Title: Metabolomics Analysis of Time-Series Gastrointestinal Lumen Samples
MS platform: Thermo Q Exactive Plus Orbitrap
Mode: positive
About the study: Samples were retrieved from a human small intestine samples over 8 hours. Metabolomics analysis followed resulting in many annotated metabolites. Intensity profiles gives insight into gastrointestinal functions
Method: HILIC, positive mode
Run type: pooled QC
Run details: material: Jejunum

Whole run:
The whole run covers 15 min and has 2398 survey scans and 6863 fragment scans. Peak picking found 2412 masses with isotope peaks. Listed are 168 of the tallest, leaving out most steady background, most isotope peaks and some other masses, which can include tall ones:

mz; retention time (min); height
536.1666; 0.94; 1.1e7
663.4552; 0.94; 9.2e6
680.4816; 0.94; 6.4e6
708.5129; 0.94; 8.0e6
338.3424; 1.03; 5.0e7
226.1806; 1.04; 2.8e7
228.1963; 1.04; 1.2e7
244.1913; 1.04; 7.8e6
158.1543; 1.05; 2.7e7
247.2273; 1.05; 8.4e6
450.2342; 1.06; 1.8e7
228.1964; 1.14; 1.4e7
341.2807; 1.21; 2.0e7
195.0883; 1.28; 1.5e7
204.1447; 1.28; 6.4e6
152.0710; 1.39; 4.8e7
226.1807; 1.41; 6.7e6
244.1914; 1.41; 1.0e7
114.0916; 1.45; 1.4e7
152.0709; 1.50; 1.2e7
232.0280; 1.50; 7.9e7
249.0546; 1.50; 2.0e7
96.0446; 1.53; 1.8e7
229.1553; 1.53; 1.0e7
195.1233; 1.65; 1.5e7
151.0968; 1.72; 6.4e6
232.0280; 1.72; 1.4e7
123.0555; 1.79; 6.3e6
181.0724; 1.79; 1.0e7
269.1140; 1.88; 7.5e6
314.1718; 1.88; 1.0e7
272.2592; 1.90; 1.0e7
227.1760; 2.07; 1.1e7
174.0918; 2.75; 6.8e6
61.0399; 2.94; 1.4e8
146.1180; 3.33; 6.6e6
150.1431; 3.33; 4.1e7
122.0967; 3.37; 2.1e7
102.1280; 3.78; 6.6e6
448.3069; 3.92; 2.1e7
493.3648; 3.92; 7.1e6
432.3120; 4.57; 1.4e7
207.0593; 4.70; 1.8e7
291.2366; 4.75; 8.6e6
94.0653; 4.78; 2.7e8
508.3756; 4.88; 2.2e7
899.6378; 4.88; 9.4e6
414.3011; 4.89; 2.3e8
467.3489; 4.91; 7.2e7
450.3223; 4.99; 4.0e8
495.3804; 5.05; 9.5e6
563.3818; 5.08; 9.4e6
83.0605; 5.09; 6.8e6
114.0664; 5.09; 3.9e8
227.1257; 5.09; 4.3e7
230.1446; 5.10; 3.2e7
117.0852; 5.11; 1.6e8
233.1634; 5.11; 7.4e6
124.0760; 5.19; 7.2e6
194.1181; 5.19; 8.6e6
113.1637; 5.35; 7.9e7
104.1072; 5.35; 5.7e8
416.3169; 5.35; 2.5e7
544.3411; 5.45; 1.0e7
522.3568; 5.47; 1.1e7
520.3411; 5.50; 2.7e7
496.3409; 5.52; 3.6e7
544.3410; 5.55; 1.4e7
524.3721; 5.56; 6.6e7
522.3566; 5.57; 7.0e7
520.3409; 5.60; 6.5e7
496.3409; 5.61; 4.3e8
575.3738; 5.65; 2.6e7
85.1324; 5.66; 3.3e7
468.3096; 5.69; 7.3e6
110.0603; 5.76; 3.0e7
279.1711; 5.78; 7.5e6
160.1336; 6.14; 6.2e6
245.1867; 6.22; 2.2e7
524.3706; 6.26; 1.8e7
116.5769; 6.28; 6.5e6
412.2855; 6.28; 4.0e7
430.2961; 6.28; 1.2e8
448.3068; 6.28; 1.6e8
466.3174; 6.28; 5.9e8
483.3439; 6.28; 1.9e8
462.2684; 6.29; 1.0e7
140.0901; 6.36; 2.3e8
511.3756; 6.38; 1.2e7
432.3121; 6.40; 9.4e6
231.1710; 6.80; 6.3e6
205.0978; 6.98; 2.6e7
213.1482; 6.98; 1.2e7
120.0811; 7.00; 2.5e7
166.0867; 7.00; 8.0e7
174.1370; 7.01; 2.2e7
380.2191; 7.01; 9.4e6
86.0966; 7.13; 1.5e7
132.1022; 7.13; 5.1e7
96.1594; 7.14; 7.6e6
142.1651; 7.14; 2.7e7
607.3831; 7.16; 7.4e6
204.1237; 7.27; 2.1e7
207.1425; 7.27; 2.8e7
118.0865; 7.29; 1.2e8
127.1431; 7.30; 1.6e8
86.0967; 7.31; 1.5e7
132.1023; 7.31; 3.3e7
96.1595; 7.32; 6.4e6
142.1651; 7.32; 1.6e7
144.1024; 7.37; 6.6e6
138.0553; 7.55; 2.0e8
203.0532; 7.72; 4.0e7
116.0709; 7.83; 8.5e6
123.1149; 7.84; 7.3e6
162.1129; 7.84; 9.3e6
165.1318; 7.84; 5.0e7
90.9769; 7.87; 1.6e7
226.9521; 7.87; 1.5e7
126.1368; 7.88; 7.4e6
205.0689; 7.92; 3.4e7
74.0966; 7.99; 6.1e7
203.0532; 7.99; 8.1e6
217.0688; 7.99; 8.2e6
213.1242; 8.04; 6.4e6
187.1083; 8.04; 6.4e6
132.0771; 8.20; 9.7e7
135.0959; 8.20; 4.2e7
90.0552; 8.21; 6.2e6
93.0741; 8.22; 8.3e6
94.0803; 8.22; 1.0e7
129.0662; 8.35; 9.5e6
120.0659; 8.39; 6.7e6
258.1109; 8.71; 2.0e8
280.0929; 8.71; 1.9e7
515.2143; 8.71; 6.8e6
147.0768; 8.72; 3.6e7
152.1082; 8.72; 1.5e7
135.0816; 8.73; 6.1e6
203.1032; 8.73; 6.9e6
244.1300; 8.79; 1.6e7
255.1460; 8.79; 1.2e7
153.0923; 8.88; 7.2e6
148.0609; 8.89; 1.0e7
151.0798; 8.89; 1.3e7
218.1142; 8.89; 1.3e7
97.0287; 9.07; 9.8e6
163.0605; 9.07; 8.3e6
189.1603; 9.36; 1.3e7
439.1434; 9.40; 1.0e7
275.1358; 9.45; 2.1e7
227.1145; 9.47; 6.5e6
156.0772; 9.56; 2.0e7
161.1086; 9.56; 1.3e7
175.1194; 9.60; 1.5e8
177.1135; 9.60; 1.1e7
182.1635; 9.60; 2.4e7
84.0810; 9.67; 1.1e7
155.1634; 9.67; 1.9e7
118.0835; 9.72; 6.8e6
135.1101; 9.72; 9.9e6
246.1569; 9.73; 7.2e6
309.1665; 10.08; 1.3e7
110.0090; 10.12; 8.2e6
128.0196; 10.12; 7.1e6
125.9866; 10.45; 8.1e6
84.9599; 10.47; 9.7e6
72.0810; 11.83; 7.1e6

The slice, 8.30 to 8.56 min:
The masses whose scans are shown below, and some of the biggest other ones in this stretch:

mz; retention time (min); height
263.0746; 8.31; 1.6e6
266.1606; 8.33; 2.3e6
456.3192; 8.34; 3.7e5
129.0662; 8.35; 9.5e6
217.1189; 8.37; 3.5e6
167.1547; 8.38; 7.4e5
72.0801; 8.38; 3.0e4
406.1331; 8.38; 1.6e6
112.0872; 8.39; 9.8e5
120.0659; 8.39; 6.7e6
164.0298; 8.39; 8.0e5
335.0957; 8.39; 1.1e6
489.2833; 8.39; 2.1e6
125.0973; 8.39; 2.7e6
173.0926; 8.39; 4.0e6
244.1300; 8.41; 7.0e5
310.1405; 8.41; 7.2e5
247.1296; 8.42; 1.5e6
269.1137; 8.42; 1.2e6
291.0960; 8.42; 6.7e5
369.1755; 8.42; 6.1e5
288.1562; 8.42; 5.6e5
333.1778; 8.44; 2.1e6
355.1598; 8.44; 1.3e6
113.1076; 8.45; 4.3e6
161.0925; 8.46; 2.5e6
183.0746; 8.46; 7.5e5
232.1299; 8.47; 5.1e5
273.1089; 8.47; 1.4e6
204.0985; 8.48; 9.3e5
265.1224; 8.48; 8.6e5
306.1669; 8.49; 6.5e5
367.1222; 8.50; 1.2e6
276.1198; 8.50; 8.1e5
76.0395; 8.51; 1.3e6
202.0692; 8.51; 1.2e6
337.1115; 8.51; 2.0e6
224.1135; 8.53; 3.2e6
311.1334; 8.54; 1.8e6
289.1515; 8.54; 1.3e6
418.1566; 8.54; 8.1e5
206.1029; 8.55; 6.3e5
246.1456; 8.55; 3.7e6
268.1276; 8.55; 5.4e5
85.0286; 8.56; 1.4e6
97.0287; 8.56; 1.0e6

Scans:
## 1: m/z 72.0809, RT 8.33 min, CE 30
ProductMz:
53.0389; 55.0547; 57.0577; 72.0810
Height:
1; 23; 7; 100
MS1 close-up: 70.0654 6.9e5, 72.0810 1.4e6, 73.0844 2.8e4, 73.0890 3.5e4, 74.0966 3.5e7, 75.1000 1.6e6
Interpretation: Ion formula C4H10N+; adduct and structure open. Possibly formed in the source.
Peak assignments: 72.0810 = C4H10N+ precursor; 55.0547 = C4H7+ loss of NH3

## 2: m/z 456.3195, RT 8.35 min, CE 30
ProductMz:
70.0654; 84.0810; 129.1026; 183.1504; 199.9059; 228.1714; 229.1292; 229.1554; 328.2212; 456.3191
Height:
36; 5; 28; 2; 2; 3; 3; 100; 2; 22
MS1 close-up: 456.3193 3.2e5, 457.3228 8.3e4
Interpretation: Ion formula C22H42N5O5+; adduct and structure open. Class: Carboxylic acids and derivatives.
Peak assignments: 456.3191 = C22H42N5O5+ precursor; 229.1554 = C11H21N2O3+; 129.1026 = C6H13N2O+; 84.0810 = C5H10N+; 70.0654 = C4H8N+

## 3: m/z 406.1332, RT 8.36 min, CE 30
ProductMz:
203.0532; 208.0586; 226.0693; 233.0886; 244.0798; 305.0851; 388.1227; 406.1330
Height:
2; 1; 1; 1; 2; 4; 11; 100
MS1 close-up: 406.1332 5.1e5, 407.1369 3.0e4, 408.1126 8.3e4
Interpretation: [M+Na]+ of Gal.beta.1-4GlcNAc (C14H25NO11); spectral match. CC(=O)NC1C(O)OC(CO)C(OC2OC(CO)C(O)C(O)C2O)C1O Stereochemistry is not determined. Compound class: Organic oxygen compounds > Organooxygen compounds.
Peak assignments: 406.1330 = C14H25NNaO11+ precursor; 388.1227 = C14H23NNaO10+ loss of H2O; 305.0851 = C10H18NaO9+; 244.0798 = C8H15NNaO6+; 226.0693 = C8H13NNaO5+; 208.0586 = C8H11NNaO4+; 203.0532 = C6H12NaO6+

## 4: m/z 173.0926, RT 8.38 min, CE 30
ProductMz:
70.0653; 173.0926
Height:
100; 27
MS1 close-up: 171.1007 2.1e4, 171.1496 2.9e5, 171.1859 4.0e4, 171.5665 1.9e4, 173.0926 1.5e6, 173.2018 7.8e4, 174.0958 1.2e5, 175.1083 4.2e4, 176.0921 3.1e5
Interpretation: Likely formula C7H12N2O3 ([M+H]+, ion C7H13N2O3+). Class: Carboxylic acids and derivatives. A better scan would help confirm this.
Possible structures for C7H12N2O3 [M+H]+ (probability): Glycyl-L-proline, NCC(=O)N1CCCC1C(=O)O, p=0.07; H-pro-gly-oh, O=C(O)CNC(=O)C1CCCN1, p=0.04; something else, p=0.89
Peak assignments: 173.0926 = C7H13N2O3+ precursor; 70.0653 = C4H8N+

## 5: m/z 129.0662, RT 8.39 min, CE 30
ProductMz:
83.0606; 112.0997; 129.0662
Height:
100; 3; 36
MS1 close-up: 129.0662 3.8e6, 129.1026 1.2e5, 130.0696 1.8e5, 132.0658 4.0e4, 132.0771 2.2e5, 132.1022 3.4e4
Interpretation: Likely formula C5H8N2O2 ([M+H]+, ion C5H9N2O2+). Class: Carboxylic acids and derivatives.
Possible structures for C5H8N2O2 [M+H]+ (probability): 3-methyl-4,5-dihydro-1H-pyrazole-5-carboxylic acid, CC1=NNC(C(=O)O)C1, p=0.15; 1,2,5,6-tetrahydropyrimidine-6-carboxylic acid, O=C(O)C1CC=NCN1, p=0.05; 1,4,5,6-tetrahydropyridazine-6-carboxylic acid, O=C(O)C1CCC=NN1, p=0.04; 2-methyl-4,5-dihydro-1H-imidazole-5-carboxylic acid, CC1=NCC(C(=O)O)N1, p=0.03; something else, p=0.73
Peak assignments: 129.0662 = C5H9N2O2+ precursor; 83.0606 = C4H7N2+ loss of CH2O2

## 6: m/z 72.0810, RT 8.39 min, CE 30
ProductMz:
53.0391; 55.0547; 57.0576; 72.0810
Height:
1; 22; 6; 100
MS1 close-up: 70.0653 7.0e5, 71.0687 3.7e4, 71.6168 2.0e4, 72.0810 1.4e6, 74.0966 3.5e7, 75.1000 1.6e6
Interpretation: Ion formula C4H10N+; adduct and structure open.
Peak assignments: 72.0810 = C4H10N+ precursor; 55.0547 = C4H7+ loss of NH3

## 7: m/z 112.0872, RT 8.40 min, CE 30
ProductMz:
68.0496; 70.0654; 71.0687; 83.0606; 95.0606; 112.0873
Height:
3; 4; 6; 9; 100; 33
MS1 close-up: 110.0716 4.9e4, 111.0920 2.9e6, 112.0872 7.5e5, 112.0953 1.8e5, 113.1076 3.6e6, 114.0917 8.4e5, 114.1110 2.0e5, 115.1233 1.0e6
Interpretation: Ion formula C5H10N3+; adduct and structure open. Class: Organonitrogen compounds.
Peak assignments: 112.0873 = C5H10N3+ precursor; 95.0606 = C5H7N2+ loss of NH3; 83.0606 = C4H7N2+ loss of CH3N; 70.0654 = C4H8N+ loss of CH2N2

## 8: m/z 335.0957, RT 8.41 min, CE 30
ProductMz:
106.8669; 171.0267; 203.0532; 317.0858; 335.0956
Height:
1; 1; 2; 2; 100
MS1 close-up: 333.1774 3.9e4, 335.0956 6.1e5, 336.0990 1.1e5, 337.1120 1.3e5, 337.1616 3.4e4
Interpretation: Likely formula C11H20O10 ([M+Na]+, ion C11H20NaO10+).
Peak assignments: 335.0956 = C11H20NaO10+ precursor; 317.0858 = C11H18NaO9+ loss of H2O; 203.0532 = C6H12NaO6+; 171.0267 = C5H8NaO5+

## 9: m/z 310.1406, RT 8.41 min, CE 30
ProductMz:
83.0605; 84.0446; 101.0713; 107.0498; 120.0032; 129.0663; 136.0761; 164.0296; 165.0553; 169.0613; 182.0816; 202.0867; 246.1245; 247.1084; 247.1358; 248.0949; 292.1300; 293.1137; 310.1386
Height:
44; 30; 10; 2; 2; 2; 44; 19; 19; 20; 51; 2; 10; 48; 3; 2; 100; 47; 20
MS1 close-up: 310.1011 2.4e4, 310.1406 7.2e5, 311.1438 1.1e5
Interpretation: Likely Gln-Tyr, NC(=O)CCC(N)C(=O)NC(Cc1ccc(O)cc1)C(=O)O or a close isomer (C14H19N3O5, [M+H]+). Class: Carboxylic acids and derivatives.
Peak assignments: 310.1386 = C14H20N3O5+ precursor; 293.1137 = C14H17N2O5+ loss of NH3; 292.1300 = C14H18N3O4+ loss of H2O; 247.1084 = C13H15N2O3+ loss of CH5NO2; 246.1245 = C13H16N3O2+ loss of CH2O2 + H2O; 182.0816 = C9H12NO3+; 169.0613 = C7H9N2O3+; 165.0553 = C9H9O3+; 136.0761 = C8H10NO+; 101.0713 = C4H9N2O+; 84.0446 = C4H6NO+; 83.0605 = C4H7N2+

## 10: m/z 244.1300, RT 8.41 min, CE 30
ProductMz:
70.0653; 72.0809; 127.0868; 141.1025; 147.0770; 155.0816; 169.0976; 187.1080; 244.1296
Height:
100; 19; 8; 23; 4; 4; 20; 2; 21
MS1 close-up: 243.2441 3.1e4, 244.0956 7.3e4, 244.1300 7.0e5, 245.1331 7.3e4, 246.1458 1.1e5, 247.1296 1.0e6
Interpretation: Likely formula C10H17N3O4 ([M+H]+, ion C10H18N3O4+).
Possible structures for C10H17N3O4 [M+H]+ (probability): Gly-Pro-Ala, CC(NC(=O)C1CCCN1C(=O)CN)C(=O)O, p=0.21; Pro-Ala-Gly, CC(NC(=O)C1CCCN1)C(=O)NCC(=O)O, p=0.05; something else, p=0.74
Peak assignments: 244.1296 = C10H18N3O4+ precursor; 169.0976 = C8H13N2O2+ loss of C2H5NO2; 155.0816 = C7H11N2O2+ loss of C3H7NO2; 141.1025 = C7H13N2O+; 127.0868 = C6H11N2O+; 72.0809 = C4H10N+; 70.0653 = C4H8N+

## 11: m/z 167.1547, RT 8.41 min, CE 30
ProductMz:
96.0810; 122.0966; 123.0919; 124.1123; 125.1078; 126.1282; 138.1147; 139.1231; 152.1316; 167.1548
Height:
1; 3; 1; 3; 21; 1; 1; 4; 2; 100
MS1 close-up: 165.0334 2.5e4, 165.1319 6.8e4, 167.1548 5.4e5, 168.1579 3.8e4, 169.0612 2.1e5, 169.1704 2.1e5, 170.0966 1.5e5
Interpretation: Ion formula C10H19N2+; adduct and structure open.
Peak assignments: 167.1548 = C10H19N2+ precursor; 139.1231 = C8H15N2+ loss of C2H4; 126.1282 = C8H16N+ loss of C2H3N; 125.1078 = C7H13N2+ loss of C3H6; 124.1123 = C8H14N+ loss of C2H5N; 122.0966 = C8H12N+ loss of C2H7N

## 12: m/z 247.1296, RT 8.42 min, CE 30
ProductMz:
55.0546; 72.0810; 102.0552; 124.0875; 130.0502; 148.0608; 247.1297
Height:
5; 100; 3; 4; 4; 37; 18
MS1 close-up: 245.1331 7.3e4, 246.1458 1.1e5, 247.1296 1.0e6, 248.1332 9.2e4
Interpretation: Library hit: Val-Glu; C10H18N2O5; [M+H]+; C(CC(=O)O)C(NC(=O)C(N)C(C)C)C(=O)O. (Carboxylic acids and derivatives).
Peak assignments: 247.1297 = C10H19N2O5+ precursor; 148.0608 = C5H10NO4+ (piece *NC(CCC(=O)O)C(=O)O); 130.0502 = C5H8NO3+; 102.0552 = C4H8NO2+; 72.0810 = C4H10N+ valine immonium; 55.0546 = C4H7+

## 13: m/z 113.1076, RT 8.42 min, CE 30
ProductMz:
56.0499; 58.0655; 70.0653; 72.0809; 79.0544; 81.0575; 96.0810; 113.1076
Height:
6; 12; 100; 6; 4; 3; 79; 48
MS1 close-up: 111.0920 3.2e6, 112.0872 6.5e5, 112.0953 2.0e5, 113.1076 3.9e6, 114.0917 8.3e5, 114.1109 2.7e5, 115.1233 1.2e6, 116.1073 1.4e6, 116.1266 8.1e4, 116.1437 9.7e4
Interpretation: Ion formula C6H13N2+; adduct and structure open.
Peak assignments: 113.1076 = C6H13N2+ precursor; 96.0810 = C6H10N+ loss of NH3; 72.0809 = C4H10N+ loss of C2H3N; 70.0653 = C4H8N+ loss of C2H5N; 58.0655 = C3H8N+ loss of C3H5N; 56.0499 = C3H6N+ loss of C3H7N

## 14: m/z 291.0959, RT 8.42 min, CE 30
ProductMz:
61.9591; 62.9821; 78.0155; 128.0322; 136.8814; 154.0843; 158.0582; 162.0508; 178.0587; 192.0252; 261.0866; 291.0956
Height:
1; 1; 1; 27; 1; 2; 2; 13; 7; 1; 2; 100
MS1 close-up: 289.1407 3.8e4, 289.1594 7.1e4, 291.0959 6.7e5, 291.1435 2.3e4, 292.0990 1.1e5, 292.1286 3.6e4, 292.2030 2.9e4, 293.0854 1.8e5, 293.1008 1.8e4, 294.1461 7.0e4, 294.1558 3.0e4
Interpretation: Best ion formula, uncertain: C12H16N2NaO5+. A better scan would help confirm this.
Peak assignments: 291.0956 = C12H16N2NaO5+ precursor; 158.0582 = C8H9NNaO+; 154.0843 = C6H13NNaO2+; 128.0322 = C3H7NNaO3+

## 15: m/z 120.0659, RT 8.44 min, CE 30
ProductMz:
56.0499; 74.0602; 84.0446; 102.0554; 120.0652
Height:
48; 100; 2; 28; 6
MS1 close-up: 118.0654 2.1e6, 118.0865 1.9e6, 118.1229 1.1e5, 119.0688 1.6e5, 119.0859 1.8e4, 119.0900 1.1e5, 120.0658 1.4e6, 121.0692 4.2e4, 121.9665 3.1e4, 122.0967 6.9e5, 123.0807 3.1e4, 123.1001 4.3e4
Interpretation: Likely formula C4H9NO3 ([M+H]+, ion C4H10NO3+). Class: Carboxylic acids and derivatives.
Possible structures for C4H9NO3 [M+H]+ (probability): threonine, CC(O)C(N)C(=O)O, p=0.16; something else, p=0.84
Peak assignments: 120.0652 = C4H10NO3+ precursor; 102.0554 = C4H8NO2+ loss of H2O; 74.0602 = C3H8NO+ loss of CH2O2; 56.0499 = C3H6N+ loss of CH2O2 + H2O

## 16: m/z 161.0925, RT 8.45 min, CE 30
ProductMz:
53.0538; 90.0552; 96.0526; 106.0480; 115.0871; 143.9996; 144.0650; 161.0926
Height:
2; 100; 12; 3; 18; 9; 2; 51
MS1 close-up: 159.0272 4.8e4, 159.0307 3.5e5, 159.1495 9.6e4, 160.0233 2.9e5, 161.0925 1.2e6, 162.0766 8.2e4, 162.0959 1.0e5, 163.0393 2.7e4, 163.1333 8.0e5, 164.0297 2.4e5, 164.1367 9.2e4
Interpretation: [M+H]+ of C6H12N2O3; a weak lead is alanyl-L-alanine, CC(N)C(=O)NC(C)C(=O)O or something close to it. Class: Carboxylic acids and derivatives.
Peak assignments: 161.0926 = C6H13N2O3+ precursor; 115.0871 = C5H11N2O+ loss of CH2O2; 90.0552 = C3H8NO2+ loss of C3H5NO

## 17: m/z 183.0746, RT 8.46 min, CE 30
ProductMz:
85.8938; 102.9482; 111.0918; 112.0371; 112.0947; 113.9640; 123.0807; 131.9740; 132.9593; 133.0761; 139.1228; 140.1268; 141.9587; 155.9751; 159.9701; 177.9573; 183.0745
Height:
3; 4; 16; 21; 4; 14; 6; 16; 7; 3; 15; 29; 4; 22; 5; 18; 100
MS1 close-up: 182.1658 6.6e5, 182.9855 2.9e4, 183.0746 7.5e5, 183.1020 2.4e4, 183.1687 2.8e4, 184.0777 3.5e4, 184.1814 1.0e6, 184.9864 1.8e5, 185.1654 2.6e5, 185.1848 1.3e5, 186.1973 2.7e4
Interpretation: Elutes with scan 16, and together they fit one molecule, C6H12N2O3, as [M+H]+ there and [M+Na]+ here. That would make the ion C6H12N2NaO3+.

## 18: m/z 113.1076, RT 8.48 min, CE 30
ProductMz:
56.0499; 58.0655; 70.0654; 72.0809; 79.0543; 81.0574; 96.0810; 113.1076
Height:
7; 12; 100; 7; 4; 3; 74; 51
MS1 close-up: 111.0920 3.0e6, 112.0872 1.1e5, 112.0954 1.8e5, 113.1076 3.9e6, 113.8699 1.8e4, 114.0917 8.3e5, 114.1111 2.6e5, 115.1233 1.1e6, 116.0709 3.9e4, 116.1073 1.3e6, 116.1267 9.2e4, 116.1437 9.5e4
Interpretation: Ion formula C6H13N2+; adduct and structure open.
Peak assignments: 113.1076 = C6H13N2+ precursor; 96.0810 = C6H10N+ loss of NH3; 72.0809 = C4H10N+ loss of C2H3N; 70.0654 = C4H8N+ loss of C2H5N; 58.0655 = C3H8N+ loss of C3H5N; 56.0499 = C3H6N+ loss of C3H7N

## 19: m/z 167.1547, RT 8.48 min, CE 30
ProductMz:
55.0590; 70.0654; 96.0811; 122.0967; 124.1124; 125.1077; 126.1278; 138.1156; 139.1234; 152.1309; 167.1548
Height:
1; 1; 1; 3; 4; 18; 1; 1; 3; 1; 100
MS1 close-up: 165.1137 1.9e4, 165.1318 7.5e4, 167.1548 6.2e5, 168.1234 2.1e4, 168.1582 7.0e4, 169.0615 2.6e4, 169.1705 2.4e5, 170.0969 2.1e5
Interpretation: Ion formula C10H19N2+; adduct and structure open.
Peak assignments: 167.1548 = C10H19N2+ precursor; 139.1234 = C8H15N2+ loss of C2H4; 126.1278 = C8H16N+ loss of C2H3N; 125.1077 = C7H13N2+ loss of C3H6; 124.1124 = C8H14N+ loss of C2H5N; 122.0967 = C8H12N+ loss of C2H7N; 70.0654 = C4H8N+ loss of C6H11N

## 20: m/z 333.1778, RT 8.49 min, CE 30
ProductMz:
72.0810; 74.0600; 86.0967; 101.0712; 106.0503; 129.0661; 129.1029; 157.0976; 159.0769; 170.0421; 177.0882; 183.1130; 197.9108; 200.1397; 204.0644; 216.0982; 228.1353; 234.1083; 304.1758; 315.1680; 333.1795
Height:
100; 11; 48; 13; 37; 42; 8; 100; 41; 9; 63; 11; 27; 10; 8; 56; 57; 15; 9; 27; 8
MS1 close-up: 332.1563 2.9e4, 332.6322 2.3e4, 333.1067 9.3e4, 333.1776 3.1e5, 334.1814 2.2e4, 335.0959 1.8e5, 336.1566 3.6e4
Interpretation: Likely formula C13H24N4O6 ([M+H]+, ion C13H25N4O6+). Class: Polypeptides.
Possible structures for C13H24N4O6 [M+H]+ (probability): CC(NC(=O)CNC(=O)C(N)C(C)C)C(=O)NC(CO)C(=O)O (in silico), p=0.22; something else, p=0.78
Peak assignments: 333.1795 = C13H25N4O6+ precursor; 315.1680 = C13H23N4O5+ loss of H2O; 234.1083 = C8H16N3O5+ loss of C5H9NO; 228.1353 = C10H18N3O3+; 216.0982 = C8H14N3O4+; 200.1397 = C9H18N3O2+; 183.1130 = C9H15N2O2+; 177.0882 = C6H13N2O4+; 159.0769 = C6H11N2O3+; 157.0976 = C7H13N2O2+; 129.1029 = C6H13N2O+; 129.0661 = C5H9N2O2+; 106.0503 = C3H8NO3+; 101.0712 = C4H9N2O+; 86.0967 = C5H12N+; 74.0600 = C3H8NO+; 72.0810 = C4H10N+

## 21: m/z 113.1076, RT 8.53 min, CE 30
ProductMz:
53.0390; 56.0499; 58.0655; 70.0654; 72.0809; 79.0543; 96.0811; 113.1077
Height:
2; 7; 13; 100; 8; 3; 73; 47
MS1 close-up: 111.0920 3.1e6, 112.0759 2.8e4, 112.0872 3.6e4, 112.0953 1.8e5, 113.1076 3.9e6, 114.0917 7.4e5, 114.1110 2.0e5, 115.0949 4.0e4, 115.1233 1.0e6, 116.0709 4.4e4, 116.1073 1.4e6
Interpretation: Ion formula C6H13N2+; adduct and structure open.
Peak assignments: 113.1077 = C6H13N2+ precursor; 96.0811 = C6H10N+ loss of NH3; 72.0809 = C4H10N+ loss of C2H3N; 70.0654 = C4H8N+ loss of C2H5N; 58.0655 = C3H8N+ loss of C3H5N; 56.0499 = C3H6N+ loss of C3H7N

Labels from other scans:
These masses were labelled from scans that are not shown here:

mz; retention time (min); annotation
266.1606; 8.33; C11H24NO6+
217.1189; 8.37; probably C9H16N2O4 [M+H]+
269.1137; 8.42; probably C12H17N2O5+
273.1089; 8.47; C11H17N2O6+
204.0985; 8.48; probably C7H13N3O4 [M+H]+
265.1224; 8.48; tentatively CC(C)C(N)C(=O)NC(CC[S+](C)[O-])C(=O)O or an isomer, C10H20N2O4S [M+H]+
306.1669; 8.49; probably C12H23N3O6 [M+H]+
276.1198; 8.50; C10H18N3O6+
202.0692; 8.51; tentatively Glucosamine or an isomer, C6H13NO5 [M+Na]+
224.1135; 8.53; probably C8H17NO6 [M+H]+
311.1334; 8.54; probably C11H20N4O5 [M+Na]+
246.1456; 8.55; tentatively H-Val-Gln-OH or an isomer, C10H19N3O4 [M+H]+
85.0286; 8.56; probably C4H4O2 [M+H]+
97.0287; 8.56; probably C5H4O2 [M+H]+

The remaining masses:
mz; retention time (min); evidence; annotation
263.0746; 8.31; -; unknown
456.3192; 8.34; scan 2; C22H42N5O5+
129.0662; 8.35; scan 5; probably C5H8N2O2 [M+H]+
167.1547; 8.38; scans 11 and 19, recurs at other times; C10H19N2+ (perhaps background, or a peak's tail)
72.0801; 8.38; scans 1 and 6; C4H10N+
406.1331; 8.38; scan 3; putatively Gal.beta.1-4GlcNAc or an isomer, C14H25NO11 [M+Na]+
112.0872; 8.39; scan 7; C5H10N3+
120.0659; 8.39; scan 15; probably C4H9NO3 [M+H]+
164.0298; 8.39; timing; probably [M+2Na-H]+ of the molecule that gives 120.0659 (C4H9NO3)
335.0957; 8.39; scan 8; probably C11H20O10 [M+Na]+
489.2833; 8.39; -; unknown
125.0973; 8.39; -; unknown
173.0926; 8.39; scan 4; probably C7H12N2O3 [M+H]+
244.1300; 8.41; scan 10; probably C10H17N3O4 [M+H]+
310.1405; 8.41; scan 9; likely Gln-Tyr or an isomer, C14H19N3O5 [M+H]+
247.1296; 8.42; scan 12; putatively Val-Glu, C10H18N2O5 [M+H]+
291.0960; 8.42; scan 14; tentatively C12H16N2NaO5+
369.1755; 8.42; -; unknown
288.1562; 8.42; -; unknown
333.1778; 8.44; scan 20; probably C13H24N4O6 [M+H]+
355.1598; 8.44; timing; probably [M+Na]+ of the molecule that gives 333.1778 (C13H24N4O6)
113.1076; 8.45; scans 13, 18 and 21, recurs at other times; C6H13N2+ (perhaps background, or a peak's tail)
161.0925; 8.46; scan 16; tentatively alanyl-L-alanine or an isomer, C6H12N2O3 [M+H]+
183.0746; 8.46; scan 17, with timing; probably [M+Na]+ of the molecule that gives 161.0925 (tentatively alanyl-L-alanine or an isomer)
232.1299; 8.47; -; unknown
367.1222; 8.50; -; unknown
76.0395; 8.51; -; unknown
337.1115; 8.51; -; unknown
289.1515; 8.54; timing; probably [M+H]+ of the molecule that gives 311.1334 (C11H20N4O5)
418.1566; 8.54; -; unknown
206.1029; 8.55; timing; probably [M+H-H2O]+ of the molecule that gives 224.1135 (C8H17NO6)
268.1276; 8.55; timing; probably [M+Na]+ of the molecule that gives 246.1456 (tentatively H-Val-Gln-OH or an isomer)

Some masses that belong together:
- At 8.39 min, 2 masses probably come from one molecule, C4H9NO3: 120.0659 [M+H]+ and 164.0298 [M+2Na-H]+.
- At 8.44 min, 2 masses probably come from one molecule, C13H24N4O6: 333.1778 [M+H]+ and 355.1598 [M+Na]+.
- At 8.46 min, 2 masses probably come from one molecule, tentatively alanyl-L-alanine or an isomer (C6H12N2O3): 161.0925 [M+H]+ and 183.0746 [M+Na]+.
- At 8.53 min, 2 masses probably come from one molecule, C8H17NO6: 224.1135 [M+H]+ and 206.1029 [M+H-H2O]+.
- At 8.54 min, 2 masses probably come from one molecule, C11H20N4O5: 311.1334 [M+Na]+ and 289.1515 [M+H]+.
- At 8.55 min, 2 masses probably come from one molecule, tentatively H-Val-Gln-OH or an isomer (C10H19N3O4): 246.1456 [M+H]+ and 268.1276 [M+Na]+.